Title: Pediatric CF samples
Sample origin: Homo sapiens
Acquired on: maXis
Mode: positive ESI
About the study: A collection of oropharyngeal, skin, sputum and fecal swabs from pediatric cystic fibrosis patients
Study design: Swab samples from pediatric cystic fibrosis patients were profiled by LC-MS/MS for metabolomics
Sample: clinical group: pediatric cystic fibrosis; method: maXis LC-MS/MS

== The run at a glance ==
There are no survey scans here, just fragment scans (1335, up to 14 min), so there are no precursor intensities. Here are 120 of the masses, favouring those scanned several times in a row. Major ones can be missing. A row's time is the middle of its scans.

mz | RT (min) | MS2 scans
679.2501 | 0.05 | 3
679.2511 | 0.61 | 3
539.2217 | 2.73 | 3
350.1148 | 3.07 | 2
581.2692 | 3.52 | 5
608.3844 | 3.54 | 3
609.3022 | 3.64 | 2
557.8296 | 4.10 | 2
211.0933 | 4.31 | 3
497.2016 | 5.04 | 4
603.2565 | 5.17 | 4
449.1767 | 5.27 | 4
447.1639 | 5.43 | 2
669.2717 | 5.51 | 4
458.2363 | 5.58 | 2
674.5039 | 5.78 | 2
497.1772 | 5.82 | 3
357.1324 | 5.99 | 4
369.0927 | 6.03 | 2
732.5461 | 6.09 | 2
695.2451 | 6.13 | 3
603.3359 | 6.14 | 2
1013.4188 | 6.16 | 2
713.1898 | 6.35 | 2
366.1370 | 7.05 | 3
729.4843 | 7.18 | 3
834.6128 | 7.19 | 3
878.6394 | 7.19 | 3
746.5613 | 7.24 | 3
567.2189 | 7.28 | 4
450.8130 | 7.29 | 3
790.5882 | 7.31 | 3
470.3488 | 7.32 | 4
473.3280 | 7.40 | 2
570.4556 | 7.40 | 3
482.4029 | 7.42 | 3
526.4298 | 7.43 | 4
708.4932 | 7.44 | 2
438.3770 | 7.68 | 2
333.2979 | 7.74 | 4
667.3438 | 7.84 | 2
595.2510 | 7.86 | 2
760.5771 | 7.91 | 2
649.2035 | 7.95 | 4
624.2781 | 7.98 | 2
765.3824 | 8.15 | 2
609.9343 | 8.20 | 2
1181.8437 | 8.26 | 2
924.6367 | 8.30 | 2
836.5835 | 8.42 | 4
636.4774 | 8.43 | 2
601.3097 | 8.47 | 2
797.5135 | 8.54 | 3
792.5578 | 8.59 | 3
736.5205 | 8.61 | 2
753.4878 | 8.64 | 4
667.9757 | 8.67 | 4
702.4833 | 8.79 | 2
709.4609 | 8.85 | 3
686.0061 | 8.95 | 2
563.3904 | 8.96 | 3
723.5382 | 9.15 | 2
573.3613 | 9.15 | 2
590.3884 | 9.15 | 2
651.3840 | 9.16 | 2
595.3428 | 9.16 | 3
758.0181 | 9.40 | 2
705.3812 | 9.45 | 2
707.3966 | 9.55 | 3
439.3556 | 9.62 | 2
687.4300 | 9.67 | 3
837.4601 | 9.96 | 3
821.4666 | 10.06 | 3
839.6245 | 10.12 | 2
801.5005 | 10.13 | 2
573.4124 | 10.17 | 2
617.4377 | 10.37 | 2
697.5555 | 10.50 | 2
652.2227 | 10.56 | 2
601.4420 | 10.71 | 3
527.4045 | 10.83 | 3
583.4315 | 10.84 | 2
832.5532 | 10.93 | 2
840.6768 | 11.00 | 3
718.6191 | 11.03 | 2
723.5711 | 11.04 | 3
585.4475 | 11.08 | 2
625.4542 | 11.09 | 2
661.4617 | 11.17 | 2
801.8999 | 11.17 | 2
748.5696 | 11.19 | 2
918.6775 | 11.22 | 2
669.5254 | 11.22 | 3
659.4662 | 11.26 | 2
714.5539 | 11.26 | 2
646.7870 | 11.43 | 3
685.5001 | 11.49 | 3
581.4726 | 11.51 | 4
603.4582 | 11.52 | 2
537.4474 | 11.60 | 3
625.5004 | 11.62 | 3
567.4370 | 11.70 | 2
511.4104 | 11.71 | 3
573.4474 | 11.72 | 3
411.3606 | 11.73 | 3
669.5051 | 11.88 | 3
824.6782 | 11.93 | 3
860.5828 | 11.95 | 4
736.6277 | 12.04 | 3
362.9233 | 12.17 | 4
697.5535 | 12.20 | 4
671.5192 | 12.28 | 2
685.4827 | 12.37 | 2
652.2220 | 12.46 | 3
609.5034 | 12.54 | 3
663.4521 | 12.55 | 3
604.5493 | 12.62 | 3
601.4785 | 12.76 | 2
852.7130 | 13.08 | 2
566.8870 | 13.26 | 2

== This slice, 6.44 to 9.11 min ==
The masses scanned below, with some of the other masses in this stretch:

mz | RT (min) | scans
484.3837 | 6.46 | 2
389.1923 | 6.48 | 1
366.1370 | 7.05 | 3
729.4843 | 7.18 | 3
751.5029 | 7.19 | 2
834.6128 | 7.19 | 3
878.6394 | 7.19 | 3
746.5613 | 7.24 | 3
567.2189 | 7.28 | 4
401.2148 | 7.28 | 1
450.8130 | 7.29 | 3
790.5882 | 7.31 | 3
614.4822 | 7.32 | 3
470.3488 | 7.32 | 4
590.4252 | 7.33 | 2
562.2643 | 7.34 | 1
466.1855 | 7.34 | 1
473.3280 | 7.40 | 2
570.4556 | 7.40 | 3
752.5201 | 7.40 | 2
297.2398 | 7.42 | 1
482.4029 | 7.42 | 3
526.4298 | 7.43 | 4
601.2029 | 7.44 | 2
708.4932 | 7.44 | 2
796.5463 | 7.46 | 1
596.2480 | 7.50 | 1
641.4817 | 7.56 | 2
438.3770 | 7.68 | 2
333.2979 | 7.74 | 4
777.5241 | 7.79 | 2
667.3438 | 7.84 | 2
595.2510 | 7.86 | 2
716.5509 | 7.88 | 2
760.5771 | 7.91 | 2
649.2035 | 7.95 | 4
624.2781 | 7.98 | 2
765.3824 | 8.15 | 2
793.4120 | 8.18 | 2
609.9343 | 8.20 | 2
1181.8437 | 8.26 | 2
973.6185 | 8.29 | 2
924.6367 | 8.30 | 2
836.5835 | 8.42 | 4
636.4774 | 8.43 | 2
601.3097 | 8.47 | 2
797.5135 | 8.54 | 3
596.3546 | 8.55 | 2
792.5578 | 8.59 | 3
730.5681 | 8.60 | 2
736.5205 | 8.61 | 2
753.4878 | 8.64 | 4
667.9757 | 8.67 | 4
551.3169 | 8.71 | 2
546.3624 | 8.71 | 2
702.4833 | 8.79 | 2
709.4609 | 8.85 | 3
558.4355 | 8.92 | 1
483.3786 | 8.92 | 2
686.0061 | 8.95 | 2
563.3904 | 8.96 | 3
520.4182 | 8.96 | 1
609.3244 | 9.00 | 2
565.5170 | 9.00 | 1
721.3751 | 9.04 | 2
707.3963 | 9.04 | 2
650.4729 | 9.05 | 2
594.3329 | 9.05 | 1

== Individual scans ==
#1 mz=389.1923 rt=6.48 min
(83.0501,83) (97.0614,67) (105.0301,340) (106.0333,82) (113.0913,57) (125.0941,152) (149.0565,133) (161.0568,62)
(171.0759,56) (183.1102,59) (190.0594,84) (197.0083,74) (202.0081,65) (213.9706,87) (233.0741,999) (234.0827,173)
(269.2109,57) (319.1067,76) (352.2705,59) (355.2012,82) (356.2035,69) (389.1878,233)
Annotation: Tentative composition C20H30NaO6+. Much of the strong signal is not assigned to this ion.

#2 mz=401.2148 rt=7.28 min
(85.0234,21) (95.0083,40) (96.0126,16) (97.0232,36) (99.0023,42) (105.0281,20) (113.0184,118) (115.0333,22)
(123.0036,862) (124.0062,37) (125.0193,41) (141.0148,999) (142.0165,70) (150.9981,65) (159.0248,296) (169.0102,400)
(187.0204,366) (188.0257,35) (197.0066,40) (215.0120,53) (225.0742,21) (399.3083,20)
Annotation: C20H33O8+; most likely C20H32O8 as [M+H]+. No structure assigned. Much of the strong signal is not assigned to this ion.

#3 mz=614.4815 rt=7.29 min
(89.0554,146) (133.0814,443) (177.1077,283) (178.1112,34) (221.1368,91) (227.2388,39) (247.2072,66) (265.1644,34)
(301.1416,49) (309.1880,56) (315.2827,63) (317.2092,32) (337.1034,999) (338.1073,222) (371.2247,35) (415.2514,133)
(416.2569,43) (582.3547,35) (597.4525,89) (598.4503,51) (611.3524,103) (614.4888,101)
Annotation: Tentative composition C31H68NO10+.

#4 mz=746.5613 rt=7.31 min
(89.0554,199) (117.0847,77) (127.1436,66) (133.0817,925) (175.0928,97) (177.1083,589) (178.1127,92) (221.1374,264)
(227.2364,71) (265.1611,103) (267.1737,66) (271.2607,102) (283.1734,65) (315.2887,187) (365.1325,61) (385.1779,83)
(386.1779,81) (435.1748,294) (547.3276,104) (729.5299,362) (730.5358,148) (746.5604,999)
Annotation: Tentative composition C37H80NO13+. This scan alone may not settle the call.

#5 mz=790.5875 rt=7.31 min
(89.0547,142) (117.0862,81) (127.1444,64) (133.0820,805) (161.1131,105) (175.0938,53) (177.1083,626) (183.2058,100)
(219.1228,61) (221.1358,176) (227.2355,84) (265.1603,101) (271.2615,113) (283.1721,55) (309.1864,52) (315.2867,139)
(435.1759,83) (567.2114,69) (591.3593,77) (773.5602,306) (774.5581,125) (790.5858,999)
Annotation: The ion is C39H84NO14+. This scan alone may not settle the call. Much of the strong signal is not assigned to this ion.

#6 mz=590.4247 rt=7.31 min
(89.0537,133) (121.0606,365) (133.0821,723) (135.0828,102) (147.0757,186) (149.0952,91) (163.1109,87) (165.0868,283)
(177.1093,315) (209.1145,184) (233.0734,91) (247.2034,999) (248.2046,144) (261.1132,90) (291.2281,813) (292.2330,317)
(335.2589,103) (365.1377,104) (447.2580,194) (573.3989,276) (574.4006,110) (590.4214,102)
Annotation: The ion is C31H60NO9+. This scan alone may not settle the call. Much of the strong signal is not assigned to this ion.

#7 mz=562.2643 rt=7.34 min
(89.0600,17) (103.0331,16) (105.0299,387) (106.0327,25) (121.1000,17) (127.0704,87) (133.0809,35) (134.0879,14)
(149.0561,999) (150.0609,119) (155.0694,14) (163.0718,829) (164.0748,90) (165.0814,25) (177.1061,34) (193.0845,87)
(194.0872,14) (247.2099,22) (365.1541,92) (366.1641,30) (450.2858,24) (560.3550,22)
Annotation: Tentative composition C29H40NO10+. This ion alone may not settle the call. Much of the strong signal is not assigned to this ion.

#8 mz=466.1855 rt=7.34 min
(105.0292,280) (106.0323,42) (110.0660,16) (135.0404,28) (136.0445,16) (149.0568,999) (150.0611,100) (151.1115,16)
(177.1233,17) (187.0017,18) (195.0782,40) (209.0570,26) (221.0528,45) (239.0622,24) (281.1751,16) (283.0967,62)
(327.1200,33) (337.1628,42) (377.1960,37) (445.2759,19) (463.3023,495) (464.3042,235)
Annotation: Tentative composition C26H28NO7+. Much of the strong signal is not assigned to this ion.

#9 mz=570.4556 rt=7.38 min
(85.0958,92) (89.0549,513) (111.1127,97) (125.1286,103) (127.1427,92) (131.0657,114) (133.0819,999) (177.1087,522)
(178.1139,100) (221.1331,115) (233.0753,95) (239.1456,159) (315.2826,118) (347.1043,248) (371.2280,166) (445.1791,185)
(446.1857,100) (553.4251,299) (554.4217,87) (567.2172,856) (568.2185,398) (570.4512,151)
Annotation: Tentative composition C29H64NO9+. This scan alone may not settle the call. Much of the strong signal is not assigned to this ion.

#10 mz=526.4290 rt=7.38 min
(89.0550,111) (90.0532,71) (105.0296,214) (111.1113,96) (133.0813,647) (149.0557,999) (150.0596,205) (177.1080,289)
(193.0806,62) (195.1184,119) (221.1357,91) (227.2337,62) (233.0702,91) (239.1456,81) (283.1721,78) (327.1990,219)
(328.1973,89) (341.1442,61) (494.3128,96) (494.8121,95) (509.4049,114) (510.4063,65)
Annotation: Tentative composition C27H60NO8+. This scan alone may not settle the call. Much of the strong signal is not assigned to this ion.

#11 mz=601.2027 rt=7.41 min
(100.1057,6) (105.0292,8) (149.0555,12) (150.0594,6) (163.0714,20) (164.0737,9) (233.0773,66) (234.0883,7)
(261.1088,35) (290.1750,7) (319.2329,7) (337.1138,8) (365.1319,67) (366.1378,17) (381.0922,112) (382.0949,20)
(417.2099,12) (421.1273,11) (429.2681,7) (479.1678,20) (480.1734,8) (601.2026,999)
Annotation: Tentative composition C32H34NaO10+. This scan alone may not settle the call.
Peaks: 233.0773: C11H14NaO4+; 261.1088: C13H18NaO4+; 365.1319: C29H17+; 381.0922: C19H18NaO7+; 421.1273: C24H21O7+; 601.2026: precursor

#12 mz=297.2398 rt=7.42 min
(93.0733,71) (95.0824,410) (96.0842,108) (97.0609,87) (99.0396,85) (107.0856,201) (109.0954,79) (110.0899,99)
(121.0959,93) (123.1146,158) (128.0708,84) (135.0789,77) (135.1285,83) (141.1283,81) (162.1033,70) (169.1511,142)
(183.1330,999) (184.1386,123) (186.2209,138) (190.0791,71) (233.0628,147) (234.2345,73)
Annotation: Tentative composition C18H33O3+. This scan alone may not settle the call. Much of the strong signal is not assigned to this ion.

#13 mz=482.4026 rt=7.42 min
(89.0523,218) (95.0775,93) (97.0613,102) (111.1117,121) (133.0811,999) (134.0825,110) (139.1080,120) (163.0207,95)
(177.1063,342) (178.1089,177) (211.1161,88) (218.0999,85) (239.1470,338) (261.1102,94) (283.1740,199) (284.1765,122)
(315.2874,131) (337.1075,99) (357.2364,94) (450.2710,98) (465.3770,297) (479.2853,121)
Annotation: The ion is C25H56NO7+. This scan alone may not settle the call. Much of the strong signal is not assigned to this ion.

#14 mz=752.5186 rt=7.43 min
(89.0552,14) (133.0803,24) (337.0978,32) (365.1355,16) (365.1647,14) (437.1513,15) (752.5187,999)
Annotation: Tentative composition C42H75NO8P+. This scan alone may not settle the call.
Peaks: 337.0978: C20H18O3P+; 752.5187: precursor

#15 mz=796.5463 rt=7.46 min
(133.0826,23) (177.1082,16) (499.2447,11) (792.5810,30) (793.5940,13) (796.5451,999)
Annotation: Tentative composition C44H79NO9P+. This scan alone may not settle the call.

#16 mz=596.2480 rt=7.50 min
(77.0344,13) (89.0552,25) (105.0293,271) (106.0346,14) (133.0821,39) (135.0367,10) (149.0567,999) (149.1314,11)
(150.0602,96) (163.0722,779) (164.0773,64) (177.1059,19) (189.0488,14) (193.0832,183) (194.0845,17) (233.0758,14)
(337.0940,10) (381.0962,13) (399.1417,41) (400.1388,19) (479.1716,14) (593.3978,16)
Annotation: Tentative composition C32H38NO10+. This ion alone may not settle the call. Much of the strong signal is not assigned to this ion.

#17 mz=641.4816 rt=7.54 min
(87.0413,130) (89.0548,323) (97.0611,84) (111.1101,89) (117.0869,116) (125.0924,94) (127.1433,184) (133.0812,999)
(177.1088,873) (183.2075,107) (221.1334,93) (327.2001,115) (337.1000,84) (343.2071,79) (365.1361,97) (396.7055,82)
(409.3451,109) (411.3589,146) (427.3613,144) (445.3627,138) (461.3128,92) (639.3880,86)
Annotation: C33H69O11+; most likely C33H68O11 as [M+H]+. No structure assigned. Much of the strong signal is not assigned to this ion.

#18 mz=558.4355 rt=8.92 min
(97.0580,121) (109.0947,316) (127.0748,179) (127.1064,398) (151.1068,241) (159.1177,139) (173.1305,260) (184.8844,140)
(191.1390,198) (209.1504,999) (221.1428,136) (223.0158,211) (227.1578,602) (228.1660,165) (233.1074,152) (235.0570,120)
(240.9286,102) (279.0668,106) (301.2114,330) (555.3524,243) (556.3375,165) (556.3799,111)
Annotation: Tentative composition C31H60NO7+. This scan alone may not settle the call. Much of the strong signal is not assigned to this ion.

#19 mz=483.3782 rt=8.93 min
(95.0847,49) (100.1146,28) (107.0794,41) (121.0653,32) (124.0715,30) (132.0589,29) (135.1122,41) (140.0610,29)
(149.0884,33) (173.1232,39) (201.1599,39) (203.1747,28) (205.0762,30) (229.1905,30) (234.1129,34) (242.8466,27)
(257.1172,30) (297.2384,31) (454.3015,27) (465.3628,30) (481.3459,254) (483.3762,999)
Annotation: By mass alone: 135.1122 C5H15N2O2+, 95.0847 C7H11+.

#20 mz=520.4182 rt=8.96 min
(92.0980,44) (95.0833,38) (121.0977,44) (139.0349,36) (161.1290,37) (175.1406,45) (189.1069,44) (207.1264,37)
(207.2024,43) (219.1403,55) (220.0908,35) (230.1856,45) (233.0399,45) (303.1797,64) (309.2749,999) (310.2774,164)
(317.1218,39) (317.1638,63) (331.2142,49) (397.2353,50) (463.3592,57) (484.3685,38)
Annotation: Tentative composition C28H58NO7+. This scan alone may not settle the call.

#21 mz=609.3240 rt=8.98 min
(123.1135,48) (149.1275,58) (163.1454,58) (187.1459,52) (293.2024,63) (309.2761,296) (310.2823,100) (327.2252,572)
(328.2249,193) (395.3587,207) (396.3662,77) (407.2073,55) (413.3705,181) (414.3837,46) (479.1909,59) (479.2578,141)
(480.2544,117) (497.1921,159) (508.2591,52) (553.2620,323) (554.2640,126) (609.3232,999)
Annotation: Tentative composition C31H46N4NaO7+.
Peaks: 149.1275: C6H17N2O2+; 309.2761: C18H38NaO2+; 479.2578: C22H38N3NaO7+•; 553.2620: C27H38N4NaO7+ (loss of C4H8); 609.3232: precursor

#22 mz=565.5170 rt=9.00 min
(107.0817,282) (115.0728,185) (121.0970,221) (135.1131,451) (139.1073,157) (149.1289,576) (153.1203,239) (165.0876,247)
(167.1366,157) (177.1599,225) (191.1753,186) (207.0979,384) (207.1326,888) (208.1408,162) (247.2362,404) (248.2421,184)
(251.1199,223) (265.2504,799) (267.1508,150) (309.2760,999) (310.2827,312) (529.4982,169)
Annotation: Tentative composition C36H69O4+. This scan alone may not settle the call. Much of the strong signal is not assigned to this ion.

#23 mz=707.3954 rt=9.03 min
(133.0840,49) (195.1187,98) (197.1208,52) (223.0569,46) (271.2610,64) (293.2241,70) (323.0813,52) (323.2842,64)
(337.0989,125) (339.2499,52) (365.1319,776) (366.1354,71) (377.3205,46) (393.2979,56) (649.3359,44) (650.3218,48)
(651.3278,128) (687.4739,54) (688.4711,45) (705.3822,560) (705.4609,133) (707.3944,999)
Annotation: Tentative composition C36H60NaO12+.

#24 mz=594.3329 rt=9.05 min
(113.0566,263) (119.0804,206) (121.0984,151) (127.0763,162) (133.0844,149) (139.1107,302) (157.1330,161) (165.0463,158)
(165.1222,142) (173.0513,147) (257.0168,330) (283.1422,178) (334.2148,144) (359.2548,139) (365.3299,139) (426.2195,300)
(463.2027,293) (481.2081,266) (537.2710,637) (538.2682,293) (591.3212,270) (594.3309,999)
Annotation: By mass alone: 165.1222 C6H17N2O3+, 119.0804 C4H11N2O2+.

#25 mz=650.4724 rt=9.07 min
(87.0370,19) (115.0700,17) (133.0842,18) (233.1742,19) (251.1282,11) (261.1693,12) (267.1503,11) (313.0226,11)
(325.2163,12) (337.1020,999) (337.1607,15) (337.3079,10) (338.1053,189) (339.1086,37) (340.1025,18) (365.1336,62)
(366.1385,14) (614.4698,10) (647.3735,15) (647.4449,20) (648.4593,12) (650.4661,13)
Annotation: Tentative composition C34H69NO8P+. This scan alone may not settle the call.
Peaks: 337.1020: C13H22O8P+; 650.4661: precursor

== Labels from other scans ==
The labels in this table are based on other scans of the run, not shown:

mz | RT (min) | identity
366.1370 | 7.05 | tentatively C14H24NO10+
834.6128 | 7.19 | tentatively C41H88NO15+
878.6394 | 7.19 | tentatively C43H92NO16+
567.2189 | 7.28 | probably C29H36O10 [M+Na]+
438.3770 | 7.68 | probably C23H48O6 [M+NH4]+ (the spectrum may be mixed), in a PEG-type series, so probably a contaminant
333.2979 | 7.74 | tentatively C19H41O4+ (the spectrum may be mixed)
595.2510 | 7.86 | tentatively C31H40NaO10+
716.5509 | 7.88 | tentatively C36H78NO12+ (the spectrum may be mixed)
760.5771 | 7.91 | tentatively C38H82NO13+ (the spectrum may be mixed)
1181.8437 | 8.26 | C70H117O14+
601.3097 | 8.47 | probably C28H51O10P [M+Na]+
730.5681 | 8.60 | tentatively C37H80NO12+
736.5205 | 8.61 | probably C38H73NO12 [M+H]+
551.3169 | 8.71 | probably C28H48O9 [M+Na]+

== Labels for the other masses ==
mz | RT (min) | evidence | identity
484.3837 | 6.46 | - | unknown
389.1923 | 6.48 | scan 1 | tentatively C20H30NaO6+ (the spectrum may be mixed)
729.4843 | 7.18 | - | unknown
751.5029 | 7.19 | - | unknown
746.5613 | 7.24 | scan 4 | tentatively C37H80NO13+
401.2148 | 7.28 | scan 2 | probably C20H32O8 [M+H]+ (the spectrum may be mixed)
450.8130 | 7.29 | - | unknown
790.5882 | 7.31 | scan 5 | probably C39H84NO14+ (the spectrum may be mixed)
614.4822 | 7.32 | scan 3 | tentatively C31H68NO10+
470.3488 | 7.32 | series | probably a PEG-type polymer or detergent, in a series with steps of C2H4O
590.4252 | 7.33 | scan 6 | probably C31H60NO9+ (the spectrum may be mixed)
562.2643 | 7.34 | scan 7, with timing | probably [M+NH4]+ of the molecule that gives 567.2189 (C29H36O10)
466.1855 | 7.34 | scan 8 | tentatively C26H28NO7+ (the spectrum may be mixed)
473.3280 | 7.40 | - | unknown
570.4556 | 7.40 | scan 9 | tentatively C29H64NO9+ (the spectrum may be mixed), in a PEG-type series, so probably a contaminant
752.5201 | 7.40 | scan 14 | tentatively C42H75NO8P+
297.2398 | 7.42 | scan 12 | tentatively C18H33O3+ (the spectrum may be mixed)
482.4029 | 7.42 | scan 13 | probably C25H56NO7+ (the spectrum may be mixed), in a PEG-type series, so probably a contaminant
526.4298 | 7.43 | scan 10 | tentatively C27H60NO8+ (the spectrum may be mixed), in a PEG-type series, so probably a contaminant
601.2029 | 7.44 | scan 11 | tentatively C32H34NaO10+
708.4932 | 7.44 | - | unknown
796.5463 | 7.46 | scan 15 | tentatively C44H79NO9P+
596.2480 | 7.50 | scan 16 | tentatively C32H38NO10+ (the spectrum may be mixed)
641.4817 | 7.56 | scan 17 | probably C33H68O11 [M+H]+ (the spectrum may be mixed)
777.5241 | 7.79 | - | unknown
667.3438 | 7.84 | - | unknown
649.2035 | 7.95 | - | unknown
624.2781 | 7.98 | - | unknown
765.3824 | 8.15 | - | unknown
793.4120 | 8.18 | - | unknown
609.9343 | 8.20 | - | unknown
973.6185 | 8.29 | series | probably a PEG-type polymer or detergent, in a series with steps of C2H4O
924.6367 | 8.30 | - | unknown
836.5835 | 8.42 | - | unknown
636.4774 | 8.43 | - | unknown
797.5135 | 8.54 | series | probably a PEG-type polymer or detergent, in a series with steps of C2H4O
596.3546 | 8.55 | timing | probably [M+NH4]+ of the molecule that gives 601.3097 (C28H51O10P)
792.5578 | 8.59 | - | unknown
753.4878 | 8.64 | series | probably a PEG-type polymer or detergent, in a series with steps of C2H4O
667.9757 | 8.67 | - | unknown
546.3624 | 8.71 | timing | probably [M+NH4]+ of the molecule that gives 551.3169 (C28H48O9)
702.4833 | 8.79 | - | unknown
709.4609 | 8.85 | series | probably a PEG-type polymer or detergent, in a series with steps of C2H4O
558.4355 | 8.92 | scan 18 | tentatively C31H60NO7+ (the spectrum may be mixed)
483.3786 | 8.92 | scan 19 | unknown
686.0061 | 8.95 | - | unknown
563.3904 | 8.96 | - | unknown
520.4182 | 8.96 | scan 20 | tentatively C28H58NO7+
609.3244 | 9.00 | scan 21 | tentatively C31H46N4NaO7+
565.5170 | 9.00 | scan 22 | tentatively C36H69O4+ (the spectrum may be mixed)
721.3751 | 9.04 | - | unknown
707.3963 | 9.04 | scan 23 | tentatively C36H60NaO12+
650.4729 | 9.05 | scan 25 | tentatively C34H69NO8P+
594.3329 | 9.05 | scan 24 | unknown

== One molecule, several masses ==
- At 7.28 min, 2 masses probably come from one molecule, C29H36O10: 567.2189 [M+Na]+ and 562.2643 [M+NH4]+.
- At 8.47 min, 2 masses probably come from one molecule, C28H51O10P: 601.3097 [M+Na]+ and 596.3546 [M+NH4]+.
- At 8.71 min, 2 masses probably come from one molecule, C28H48O9: 551.3169 [M+Na]+ and 546.3624 [M+NH4]+.